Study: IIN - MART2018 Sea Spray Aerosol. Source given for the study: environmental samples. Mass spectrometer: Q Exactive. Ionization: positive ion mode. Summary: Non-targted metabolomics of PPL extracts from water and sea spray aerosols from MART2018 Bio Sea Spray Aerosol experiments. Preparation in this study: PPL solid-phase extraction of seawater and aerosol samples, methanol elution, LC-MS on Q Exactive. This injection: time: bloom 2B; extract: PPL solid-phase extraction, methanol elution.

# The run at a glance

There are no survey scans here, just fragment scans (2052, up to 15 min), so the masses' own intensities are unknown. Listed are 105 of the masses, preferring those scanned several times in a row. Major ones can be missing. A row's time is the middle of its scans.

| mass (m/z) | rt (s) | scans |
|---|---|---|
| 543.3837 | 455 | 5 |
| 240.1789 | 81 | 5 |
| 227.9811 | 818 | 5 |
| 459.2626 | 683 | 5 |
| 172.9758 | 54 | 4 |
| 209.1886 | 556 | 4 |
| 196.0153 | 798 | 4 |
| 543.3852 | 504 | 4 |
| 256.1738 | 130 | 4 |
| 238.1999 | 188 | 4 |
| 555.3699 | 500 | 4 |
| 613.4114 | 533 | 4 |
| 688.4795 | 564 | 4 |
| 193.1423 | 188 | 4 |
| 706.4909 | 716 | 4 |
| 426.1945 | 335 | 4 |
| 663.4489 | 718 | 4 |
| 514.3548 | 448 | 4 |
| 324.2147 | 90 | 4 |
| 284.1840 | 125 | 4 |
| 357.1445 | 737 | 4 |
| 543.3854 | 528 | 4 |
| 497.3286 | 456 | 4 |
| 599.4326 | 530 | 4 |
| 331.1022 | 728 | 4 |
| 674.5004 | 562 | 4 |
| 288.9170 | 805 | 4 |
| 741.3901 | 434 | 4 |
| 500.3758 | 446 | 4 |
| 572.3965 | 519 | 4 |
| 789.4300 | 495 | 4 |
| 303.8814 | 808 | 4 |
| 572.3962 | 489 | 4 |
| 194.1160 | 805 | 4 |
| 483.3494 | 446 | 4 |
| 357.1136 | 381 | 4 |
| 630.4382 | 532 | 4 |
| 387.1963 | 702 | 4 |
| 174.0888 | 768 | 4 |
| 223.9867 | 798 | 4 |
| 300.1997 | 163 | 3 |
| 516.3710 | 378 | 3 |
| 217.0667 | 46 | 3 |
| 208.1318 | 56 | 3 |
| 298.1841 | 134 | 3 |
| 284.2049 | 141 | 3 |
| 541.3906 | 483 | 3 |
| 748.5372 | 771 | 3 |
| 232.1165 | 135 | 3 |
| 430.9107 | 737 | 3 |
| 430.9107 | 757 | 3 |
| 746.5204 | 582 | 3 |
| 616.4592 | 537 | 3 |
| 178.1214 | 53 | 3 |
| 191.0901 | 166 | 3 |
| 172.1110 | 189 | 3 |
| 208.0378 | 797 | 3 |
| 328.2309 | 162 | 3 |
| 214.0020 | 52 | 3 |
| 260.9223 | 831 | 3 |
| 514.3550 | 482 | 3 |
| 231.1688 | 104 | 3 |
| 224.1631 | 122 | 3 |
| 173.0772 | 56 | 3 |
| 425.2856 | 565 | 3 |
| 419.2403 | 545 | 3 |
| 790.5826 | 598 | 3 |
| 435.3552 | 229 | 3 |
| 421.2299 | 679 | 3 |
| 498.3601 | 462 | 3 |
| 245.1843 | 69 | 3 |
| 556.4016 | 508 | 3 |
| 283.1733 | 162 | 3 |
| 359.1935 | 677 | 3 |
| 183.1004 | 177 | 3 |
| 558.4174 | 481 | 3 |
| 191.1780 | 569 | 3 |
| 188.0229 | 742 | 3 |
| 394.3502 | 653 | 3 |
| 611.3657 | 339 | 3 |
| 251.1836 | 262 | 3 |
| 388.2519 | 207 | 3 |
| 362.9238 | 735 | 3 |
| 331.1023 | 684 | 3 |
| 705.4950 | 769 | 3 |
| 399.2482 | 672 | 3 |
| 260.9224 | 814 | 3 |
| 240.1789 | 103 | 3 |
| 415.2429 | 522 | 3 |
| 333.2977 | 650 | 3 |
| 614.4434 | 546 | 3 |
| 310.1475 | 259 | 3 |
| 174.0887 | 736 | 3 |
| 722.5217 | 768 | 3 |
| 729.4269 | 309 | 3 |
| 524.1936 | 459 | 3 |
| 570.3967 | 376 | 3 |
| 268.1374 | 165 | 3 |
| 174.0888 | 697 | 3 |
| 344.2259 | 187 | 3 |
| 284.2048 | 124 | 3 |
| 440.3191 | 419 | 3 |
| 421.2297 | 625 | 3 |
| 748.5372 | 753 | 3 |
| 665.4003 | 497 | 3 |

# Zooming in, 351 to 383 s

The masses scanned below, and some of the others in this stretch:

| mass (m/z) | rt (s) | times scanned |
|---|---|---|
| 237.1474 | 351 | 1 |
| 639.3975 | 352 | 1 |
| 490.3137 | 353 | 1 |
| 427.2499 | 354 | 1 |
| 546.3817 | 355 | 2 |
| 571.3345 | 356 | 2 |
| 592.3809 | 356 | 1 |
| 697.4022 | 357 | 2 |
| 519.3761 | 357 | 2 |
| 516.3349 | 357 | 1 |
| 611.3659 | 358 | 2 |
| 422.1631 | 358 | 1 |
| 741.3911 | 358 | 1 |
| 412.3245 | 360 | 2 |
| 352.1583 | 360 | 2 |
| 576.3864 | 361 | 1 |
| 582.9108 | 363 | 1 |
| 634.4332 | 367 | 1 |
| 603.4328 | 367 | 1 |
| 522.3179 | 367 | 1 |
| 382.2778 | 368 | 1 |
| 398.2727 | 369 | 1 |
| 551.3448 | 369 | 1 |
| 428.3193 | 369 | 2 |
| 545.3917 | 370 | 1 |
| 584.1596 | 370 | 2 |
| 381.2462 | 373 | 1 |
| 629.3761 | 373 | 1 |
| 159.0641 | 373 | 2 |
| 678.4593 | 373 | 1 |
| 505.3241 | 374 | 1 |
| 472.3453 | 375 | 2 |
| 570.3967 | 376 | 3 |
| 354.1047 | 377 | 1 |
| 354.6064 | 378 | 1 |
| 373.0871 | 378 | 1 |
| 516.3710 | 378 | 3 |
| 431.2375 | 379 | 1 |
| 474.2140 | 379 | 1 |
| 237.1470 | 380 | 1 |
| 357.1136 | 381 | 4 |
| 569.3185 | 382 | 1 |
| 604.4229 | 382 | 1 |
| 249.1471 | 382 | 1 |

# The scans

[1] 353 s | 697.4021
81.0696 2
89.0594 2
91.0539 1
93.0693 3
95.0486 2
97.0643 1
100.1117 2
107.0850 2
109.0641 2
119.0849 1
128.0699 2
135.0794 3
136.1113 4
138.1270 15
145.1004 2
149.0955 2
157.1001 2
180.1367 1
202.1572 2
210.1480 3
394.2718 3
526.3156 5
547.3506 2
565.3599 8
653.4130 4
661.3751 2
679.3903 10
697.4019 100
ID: Mass differences fit CO2 to 653.4130, C5H8O4 to 565.3599. Tentative formulas, best first: C39H57N2O9+, score 0.53. If right, neutral C39H56N2O9, [M+H]+. Assuming C39H57N2O9+: assigned product ions: 679.3903 C39H55N2O8+, 653.4130 C38H57N2O7+, 565.3599 C34H49N2O5+, 547.3506 C34H47N2O4+, 394.2718 C26H36NO2+, 210.1480 C12H20NO2+, 202.1572 C14H20N+, 180.1367 C11H18NO+, 157.1001 C12H13+, 149.0955 C10H13O+, 145.1004 C11H13+, 138.1270 C9H16N+, 136.1113 C9H14N+, 135.0794 C9H11O+, 128.0699 C6H10NO2+, 119.0849 C9H11+, 109.0641 C7H9O+, 107.0850 C8H11+, 100.1117 C6H14N+, 97.0643 C6H9O+, 95.0486 C6H7O+, 93.0693 C7H9+, 91.0539 C7H7+, 81.0696 C6H9+.

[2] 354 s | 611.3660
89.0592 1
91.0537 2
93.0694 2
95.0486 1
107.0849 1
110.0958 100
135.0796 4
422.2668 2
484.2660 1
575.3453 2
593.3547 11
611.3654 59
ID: Mass differences fit H2O to 593.3547. Fragments with one fitting formula: 110.0958 C7H12N+. Tentative formulas, best first: C35H51N2O7+, score 0.41.

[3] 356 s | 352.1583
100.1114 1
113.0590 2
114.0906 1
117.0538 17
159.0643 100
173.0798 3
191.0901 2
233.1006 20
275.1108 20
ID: [M+NH4]+ of C14H22O9; a weak lead is [2-acetyloxy-3-(2,3-diacetyloxypropoxy)propyl] acetate, CC(=O)OCC(COCC(COC(C)=O)OC(C)=O)OC(C)=O or something close to it. (p = 0.50).
Fragment ions:
  117.0538 C5H9O3+
  159.0643 C7H11O4+
  233.1006 C10H17O6+
  275.1108 C12H19O7+ (loss of C2H7NO2)
Structure candidates for C14H22O9 [M+NH4]+, most likely first:
  [2-acetyloxy-3-(2,3-diacetyloxypropoxy)propyl] acetate, CC(=O)OCC(COCC(COC(C)=O)OC(C)=O)OC(C)=O (0.45)
  CC(=O)OCC(COC(C)=O)OC(COC(C)=O)COC(C)=O (0.13)
  CC(=O)OCC(COC(C)=O)OCC(COC(C)=O)OC(C)=O (0.09)
  not listed (0.33)

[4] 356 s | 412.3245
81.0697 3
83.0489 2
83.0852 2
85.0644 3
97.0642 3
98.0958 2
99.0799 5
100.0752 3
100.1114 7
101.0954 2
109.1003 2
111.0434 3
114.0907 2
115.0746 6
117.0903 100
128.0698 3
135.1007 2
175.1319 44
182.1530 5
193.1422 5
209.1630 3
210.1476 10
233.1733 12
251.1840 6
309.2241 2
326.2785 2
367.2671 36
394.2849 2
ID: Tentative composition C20H46NO7+. (p = 0.59).
Fragment ions:
  99.0799 C6H11O+
  115.0746 C6H11O2+
  117.0903 C6H13O2+
  175.1319 C9H19O3+
  182.1530 C11H20NO+
  193.1422 C9H21O4+
  210.1476 C12H20NO2+
  251.1840 C12H27O5+
  367.2671 C18H39O7+ (loss of C2H7N)
Structure candidates for C20H42O7 [M+NH4]+, most likely first:
  CCOCC(C)OCC(C)OCC(C)OCC(C)OCC(C)OCC(C)O (0.32)
  CCOC(C)COC(C)COC(C)COC(C)COC(C)COC(C)CO (0.15)
  not listed (0.53)

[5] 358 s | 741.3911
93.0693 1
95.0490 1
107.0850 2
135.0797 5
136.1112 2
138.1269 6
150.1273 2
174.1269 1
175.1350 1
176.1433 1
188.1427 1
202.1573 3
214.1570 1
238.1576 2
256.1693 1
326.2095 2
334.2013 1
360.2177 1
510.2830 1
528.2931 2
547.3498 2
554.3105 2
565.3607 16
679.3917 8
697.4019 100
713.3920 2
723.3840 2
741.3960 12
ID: Mass differences fit CO2 to 697.4019, C6H8O6 to 565.3607. Tentative formulas, best first: C40H57N2O11+, score 0.65. If right, neutral C40H56N2O11, [M+H]+. Assuming C40H57N2O11+: assigned product ions: 697.4019 C39H57N2O9+, 679.3917 C39H55N2O8+, 565.3607 C34H49N2O5+, 138.1269 C9H16N+, 135.0797 C9H11O+.

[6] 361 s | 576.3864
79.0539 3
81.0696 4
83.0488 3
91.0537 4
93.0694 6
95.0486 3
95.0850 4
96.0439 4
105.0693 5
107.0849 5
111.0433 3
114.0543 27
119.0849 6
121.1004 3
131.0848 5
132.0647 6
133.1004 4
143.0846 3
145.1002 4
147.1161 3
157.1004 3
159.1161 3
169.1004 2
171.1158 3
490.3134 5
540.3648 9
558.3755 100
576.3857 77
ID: Likely formula C33H53NO7 ([M+H]+, ion C33H54NO7+). (p = 0.74).
Fragment ions:
  81.0696 C6H9+
  91.0537 C7H7+
  93.0694 C7H9+
  95.0850 C7H11+
  96.0439 C5H6NO+
  105.0693 C8H9+
  107.0849 C8H11+
  114.0543 C5H8NO2+
  119.0849 C9H11+
  131.0848 C10H11+
  132.0647 C5H10NO3+
  145.1002 C11H13+
  490.3134 C28H44NO6+ (loss of C5H10O)
  540.3648 C33H50NO5+ (loss of 2 H2O)
  558.3755 C33H52NO6+ (loss of H2O)
  576.3857 C33H54NO7+ (precursor)

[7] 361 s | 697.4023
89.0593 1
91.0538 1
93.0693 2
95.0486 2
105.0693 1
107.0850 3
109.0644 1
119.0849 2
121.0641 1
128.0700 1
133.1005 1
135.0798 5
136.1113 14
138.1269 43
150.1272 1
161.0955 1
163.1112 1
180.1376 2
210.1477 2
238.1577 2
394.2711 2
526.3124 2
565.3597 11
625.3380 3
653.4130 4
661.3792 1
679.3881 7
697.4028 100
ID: Mass differences fit C5H8O4 to 565.3597. Fragments with one fitting formula: 138.1269 C9H16N+, 136.1113 C9H14N+, 135.0798 C9H11O+, 107.0850 C8H11+, 95.0486 C6H7O+. Tentative formulas, best first: C39H57N2O9+, score 0.44.

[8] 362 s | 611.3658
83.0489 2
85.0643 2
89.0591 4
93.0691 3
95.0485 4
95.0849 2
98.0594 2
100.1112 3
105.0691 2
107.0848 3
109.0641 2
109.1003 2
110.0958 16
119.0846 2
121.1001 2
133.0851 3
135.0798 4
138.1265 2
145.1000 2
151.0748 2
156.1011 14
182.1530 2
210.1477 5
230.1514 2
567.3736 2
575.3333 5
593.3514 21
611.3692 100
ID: Fragments with one fitting formula: 156.1011 C8H14NO2+, 151.0748 C9H11O2+, 145.1000 C11H13+, 138.1265 C9H16N+, 135.0798 C9H11O+, 133.0851 C6H13O3+, 121.1001 C9H13+, 119.0846 C9H11+, 110.0958 C7H12N+, 109.1003 C8H13+, 109.0641 C7H9O+, 107.0848 C8H11+, 105.0691 C8H9+, 100.1112 C6H14N+, 98.0594 C5H8NO+, 95.0849 C7H11+, 95.0485 C6H7O+, 93.0691 C7H9+, 89.0591 C4H9O2+, 85.0643 C5H9O+, 83.0489 C5H7O+. Commonly read as 89.0591 (polyethylene glycol unit), though other structures fit.

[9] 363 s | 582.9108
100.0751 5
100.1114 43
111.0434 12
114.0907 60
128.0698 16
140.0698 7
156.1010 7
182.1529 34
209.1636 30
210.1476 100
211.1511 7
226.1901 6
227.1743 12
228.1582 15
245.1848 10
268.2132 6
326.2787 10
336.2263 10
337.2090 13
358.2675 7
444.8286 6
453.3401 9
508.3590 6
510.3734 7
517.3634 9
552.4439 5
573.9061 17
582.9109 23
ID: Fragments with one fitting formula: 156.1010 C8H14NO2+, 140.0698 C7H10NO2+, 128.0698 C6H10NO2+, 114.0907 C6H12NO+, 111.0434 C6H7O2+, 100.1114 C6H14N+, 100.0751 C5H10NO+.

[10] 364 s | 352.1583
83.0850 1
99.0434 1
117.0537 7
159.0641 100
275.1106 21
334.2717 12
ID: [M+NH4]+ of C14H22O9; a weak lead is [2-acetyloxy-3-(2,3-diacetyloxypropoxy)propyl] acetate, CC(=O)OCC(COCC(COC(C)=O)OC(C)=O)OC(C)=O or something close to it. (p = 0.51).
Fragment ions:
  117.0537 C5H9O3+
  159.0641 C7H11O4+
  275.1106 C12H19O7+ (loss of C2H7NO2)
Structure candidates for C14H22O9 [M+NH4]+, most likely first:
  [2-acetyloxy-3-(2,3-diacetyloxypropoxy)propyl] acetate, CC(=O)OCC(COCC(COC(C)=O)OC(C)=O)OC(C)=O (0.45)
  CC(=O)OCC(COC(C)=O)OC(COC(C)=O)COC(C)=O (0.13)
  CC(=O)OCC(COC(C)=O)OCC(COC(C)=O)OC(C)=O (0.09)
  not listed (0.33)

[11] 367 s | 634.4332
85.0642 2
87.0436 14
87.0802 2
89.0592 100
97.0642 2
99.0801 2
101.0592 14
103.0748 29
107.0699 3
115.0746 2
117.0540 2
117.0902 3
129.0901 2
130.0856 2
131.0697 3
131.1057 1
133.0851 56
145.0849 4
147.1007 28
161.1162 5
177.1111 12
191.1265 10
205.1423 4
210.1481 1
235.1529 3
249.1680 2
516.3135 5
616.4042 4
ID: Likely formula C29H60O13 ([M+NH4]+, ion C29H64NO13+). (p = 0.86). Likely class: Organooxygen compounds.
Fragment ions:
  87.0436 C4H7O2+
  89.0592 C4H9O2+
  101.0592 C5H9O2+
  103.0748 C5H11O2+
  133.0851 C6H13O3+
  147.1007 C7H15O3+
  161.1162 C8H17O3+
  177.1111 C8H17O4+
  191.1265 C9H19O4+
  205.1423 C10H21O4+
Structure candidates for C29H60O13 [M+NH4]+, most likely first:
  CCCCOCCOCCOCCOCCOCCOCCOCCOCCOCCOCCOCCOCCOC (0.13)
  not listed (0.87)

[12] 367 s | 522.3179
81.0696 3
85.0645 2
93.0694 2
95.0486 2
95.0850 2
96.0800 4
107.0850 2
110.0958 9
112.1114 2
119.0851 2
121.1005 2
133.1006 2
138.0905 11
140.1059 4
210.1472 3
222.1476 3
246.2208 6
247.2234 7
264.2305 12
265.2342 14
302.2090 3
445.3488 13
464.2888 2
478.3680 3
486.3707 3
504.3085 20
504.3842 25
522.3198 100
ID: Mass differences fit H2O to 504.3085. Fragments with one fitting formula: 140.1059 C8H14NO+, 138.0905 C8H12NO+, 133.1006 C10H13+, 121.1005 C9H13+, 119.0851 C9H11+, 112.1114 C7H14N+, 110.0958 C7H12N+, 107.0850 C8H11+, 96.0800 C6H10N+, 95.0850 C7H11+, 95.0486 C6H7O+, 93.0694 C7H9+, 85.0645 C5H9O+, 81.0696 C6H9+.

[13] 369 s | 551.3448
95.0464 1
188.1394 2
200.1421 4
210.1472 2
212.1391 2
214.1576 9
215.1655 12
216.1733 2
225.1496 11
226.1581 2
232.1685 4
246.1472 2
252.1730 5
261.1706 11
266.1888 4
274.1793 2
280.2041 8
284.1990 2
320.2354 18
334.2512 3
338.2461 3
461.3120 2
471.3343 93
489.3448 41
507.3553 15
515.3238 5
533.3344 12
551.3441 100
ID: Mass differences fit H2O to 533.3344, CO2 to 507.3553. Tentative formulas, best first: C33H47N2O5+, score 0.61. Assuming C33H47N2O5+: peaks explained: 533.3344 C33H45N2O4+, 515.3238 C33H43N2O3+, 507.3553 C32H47N2O3+, 489.3448 C32H45N2O2+, 471.3343 C32H43N2O+, 320.2354 C23H30N+, 280.2041 C20H26N+, 252.1730 C18H22N+, 232.1685 C15H22NO+, 214.1576 C15H20N+.

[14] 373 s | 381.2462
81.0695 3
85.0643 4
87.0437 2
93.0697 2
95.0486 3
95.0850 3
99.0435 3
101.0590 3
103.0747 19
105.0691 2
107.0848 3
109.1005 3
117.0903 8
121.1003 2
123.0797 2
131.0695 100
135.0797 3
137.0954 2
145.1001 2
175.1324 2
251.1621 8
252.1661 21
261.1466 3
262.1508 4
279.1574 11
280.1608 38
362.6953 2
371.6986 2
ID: Tentative composition C18H37O8+. (p = 0.59).
Fragment ions:
  103.0747 C5H11O2+
  117.0903 C6H13O2+
  131.0695 C6H11O3+
  251.1621 C15H23O3+
  279.1574 C16H23O4+

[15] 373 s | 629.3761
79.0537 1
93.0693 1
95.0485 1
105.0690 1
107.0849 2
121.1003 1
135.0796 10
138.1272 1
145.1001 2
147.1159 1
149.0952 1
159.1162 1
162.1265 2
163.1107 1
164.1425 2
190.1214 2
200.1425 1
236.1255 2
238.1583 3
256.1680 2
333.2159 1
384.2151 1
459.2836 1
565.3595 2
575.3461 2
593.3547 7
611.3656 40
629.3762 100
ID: Mass differences fit H2O to 611.3656, 2 H2O to 593.3547. Fragments with one fitting formula: 162.1265 C11H16N+, 145.1001 C11H13+, 135.0796 C9H11O+, 107.0849 C8H11+. Tentative formulas, best first: C32H55N4NaO5P+, score 0.46.

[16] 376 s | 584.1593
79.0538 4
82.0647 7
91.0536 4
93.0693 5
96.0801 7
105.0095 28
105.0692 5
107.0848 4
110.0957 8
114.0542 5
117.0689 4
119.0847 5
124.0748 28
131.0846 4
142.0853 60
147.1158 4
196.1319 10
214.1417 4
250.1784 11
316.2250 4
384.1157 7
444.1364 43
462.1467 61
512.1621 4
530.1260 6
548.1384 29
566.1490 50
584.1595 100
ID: Mass differences fit H2O to 566.1490, 2 H2O to 548.1384. Fragments with one fitting formula: 147.1158 C11H15+, 142.0853 C7H12NO2+, 131.0846 C10H11+, 124.0748 C7H10NO+, 119.0847 C9H11+, 117.0689 C9H9+, 114.0542 C5H8NO2+, 110.0957 C7H12N+, 107.0848 C8H11+, 105.0692 C8H9+, 96.0801 C6H10N+, 93.0693 C7H9+, 91.0536 C7H7+, 82.0647 C5H8N+, 79.0538 C6H7+.

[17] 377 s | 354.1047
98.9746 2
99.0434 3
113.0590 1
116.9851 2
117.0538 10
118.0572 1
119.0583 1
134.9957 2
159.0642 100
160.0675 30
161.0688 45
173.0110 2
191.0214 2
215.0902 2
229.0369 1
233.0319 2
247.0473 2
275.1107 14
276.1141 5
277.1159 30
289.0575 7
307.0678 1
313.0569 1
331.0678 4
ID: Fragments with one fitting formula: 159.0642 C7H11O4+, 117.0538 C5H9O3+.

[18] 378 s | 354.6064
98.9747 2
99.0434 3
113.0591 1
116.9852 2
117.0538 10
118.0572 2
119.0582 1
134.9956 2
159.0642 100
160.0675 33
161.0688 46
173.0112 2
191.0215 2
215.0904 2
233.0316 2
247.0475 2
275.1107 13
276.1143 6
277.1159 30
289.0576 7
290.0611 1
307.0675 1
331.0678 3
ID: Fragments with one fitting formula: 117.0538 C5H9O3+.

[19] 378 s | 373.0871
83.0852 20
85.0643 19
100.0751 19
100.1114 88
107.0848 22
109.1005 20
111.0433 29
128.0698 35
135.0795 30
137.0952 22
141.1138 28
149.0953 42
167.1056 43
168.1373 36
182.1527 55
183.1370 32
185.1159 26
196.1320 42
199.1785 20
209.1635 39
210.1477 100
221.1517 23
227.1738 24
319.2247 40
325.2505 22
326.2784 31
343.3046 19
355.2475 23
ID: Fragments with one fitting formula: 168.1373 C10H18NO+, 167.1056 C10H15O2+, 149.0953 C10H13O+, 137.0952 C9H13O+, 135.0795 C9H11O+, 128.0698 C6H10NO2+, 111.0433 C6H7O2+, 109.1005 C8H13+, 107.0848 C8H11+, 100.1114 C6H14N+, 100.0751 C5H10NO+, 85.0643 C5H9O+, 83.0852 C6H11+.

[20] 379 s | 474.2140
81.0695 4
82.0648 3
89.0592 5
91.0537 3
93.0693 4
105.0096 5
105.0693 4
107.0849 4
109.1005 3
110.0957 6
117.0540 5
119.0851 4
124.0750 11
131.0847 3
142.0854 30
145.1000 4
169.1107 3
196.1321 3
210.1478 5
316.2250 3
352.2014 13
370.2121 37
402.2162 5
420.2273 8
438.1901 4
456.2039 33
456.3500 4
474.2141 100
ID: Mass differences fit H2O to 456.2039. Fragments with one fitting formula: 145.1000 C11H13+, 142.0854 C7H12NO2+, 131.0847 C10H11+, 124.0750 C7H10NO+, 119.0851 C9H11+, 117.0540 C5H9O3+, 110.0957 C7H12N+, 109.1005 C8H13+, 107.0849 C8H11+, 105.0693 C8H9+, 93.0693 C7H9+, 91.0537 C7H7+, 89.0592 C4H9O2+, 82.0648 C5H8N+, 81.0695 C6H9+. Tentative formulas, best first: C24H38Cl2NO4+, score 0.16.

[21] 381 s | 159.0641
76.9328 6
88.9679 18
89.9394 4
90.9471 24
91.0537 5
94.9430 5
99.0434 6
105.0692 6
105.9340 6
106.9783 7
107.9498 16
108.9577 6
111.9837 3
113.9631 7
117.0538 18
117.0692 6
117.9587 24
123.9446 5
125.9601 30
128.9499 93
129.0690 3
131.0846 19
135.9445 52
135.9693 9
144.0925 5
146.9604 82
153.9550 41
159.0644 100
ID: Likely inorganic or metal-containing ion. (p = 0.80)

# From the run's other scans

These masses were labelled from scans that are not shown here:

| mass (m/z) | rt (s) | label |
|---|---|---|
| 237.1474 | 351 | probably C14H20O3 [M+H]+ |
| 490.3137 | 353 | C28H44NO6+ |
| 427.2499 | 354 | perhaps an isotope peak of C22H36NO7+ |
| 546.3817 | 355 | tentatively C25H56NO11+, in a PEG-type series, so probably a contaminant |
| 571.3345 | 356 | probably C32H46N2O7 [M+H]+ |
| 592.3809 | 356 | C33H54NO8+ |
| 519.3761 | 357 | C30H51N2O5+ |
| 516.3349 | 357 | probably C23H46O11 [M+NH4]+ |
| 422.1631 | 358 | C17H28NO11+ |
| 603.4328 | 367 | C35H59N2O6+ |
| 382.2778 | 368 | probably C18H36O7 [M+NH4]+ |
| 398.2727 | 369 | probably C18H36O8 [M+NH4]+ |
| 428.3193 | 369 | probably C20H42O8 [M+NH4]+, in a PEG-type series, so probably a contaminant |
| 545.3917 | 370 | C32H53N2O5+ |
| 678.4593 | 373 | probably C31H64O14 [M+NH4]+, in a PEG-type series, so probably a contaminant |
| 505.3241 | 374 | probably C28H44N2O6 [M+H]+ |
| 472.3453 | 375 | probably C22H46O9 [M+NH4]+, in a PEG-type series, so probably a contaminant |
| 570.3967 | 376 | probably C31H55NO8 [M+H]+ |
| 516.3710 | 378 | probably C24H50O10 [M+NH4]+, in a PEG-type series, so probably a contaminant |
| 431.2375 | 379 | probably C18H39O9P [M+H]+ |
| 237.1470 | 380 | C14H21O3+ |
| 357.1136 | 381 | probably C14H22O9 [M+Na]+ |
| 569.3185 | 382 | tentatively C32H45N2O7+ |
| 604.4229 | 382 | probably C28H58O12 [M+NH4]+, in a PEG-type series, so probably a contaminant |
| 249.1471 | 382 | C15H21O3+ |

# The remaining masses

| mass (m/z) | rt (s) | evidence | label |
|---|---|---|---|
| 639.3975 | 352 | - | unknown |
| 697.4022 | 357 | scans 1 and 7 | unknown |
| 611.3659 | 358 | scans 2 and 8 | unknown |
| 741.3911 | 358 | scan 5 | unknown |
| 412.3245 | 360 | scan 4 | tentatively C20H46NO7+ |
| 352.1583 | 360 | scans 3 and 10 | tentatively [2-acetyloxy-3-(2,3-diacetyloxypropoxy)propyl] acetate or an isomer, C14H22O9 [M+NH4]+ |
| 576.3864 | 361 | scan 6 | probably C33H53NO7 [M+H]+ |
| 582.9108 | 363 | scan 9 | unknown |
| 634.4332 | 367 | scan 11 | probably C29H60O13 [M+NH4]+, in a PEG-type series, so probably a contaminant |
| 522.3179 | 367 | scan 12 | unknown |
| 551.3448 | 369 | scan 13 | unknown |
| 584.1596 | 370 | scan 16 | unknown |
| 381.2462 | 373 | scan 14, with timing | probably [M+H]+ of the molecule that gives 398.2727 (C18H36O8) |
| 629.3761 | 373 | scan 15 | unknown |
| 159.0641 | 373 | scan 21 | probably an inorganic or metal-containing ion |
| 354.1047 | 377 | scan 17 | unknown |
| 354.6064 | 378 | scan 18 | unknown |
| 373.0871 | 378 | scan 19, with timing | probably [M+K]+ of the molecule that gives 357.1136 (C14H22O9) |
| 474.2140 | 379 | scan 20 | unknown |

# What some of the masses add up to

- At 369 s, 2 masses probably come from one molecule, C18H36O8: 398.2727 [M+NH4]+ and 381.2462 [M+H]+.
- At 381 s, 2 masses probably come from one molecule, C14H22O9: 357.1136 [M+Na]+ and 373.0871 [M+K]+.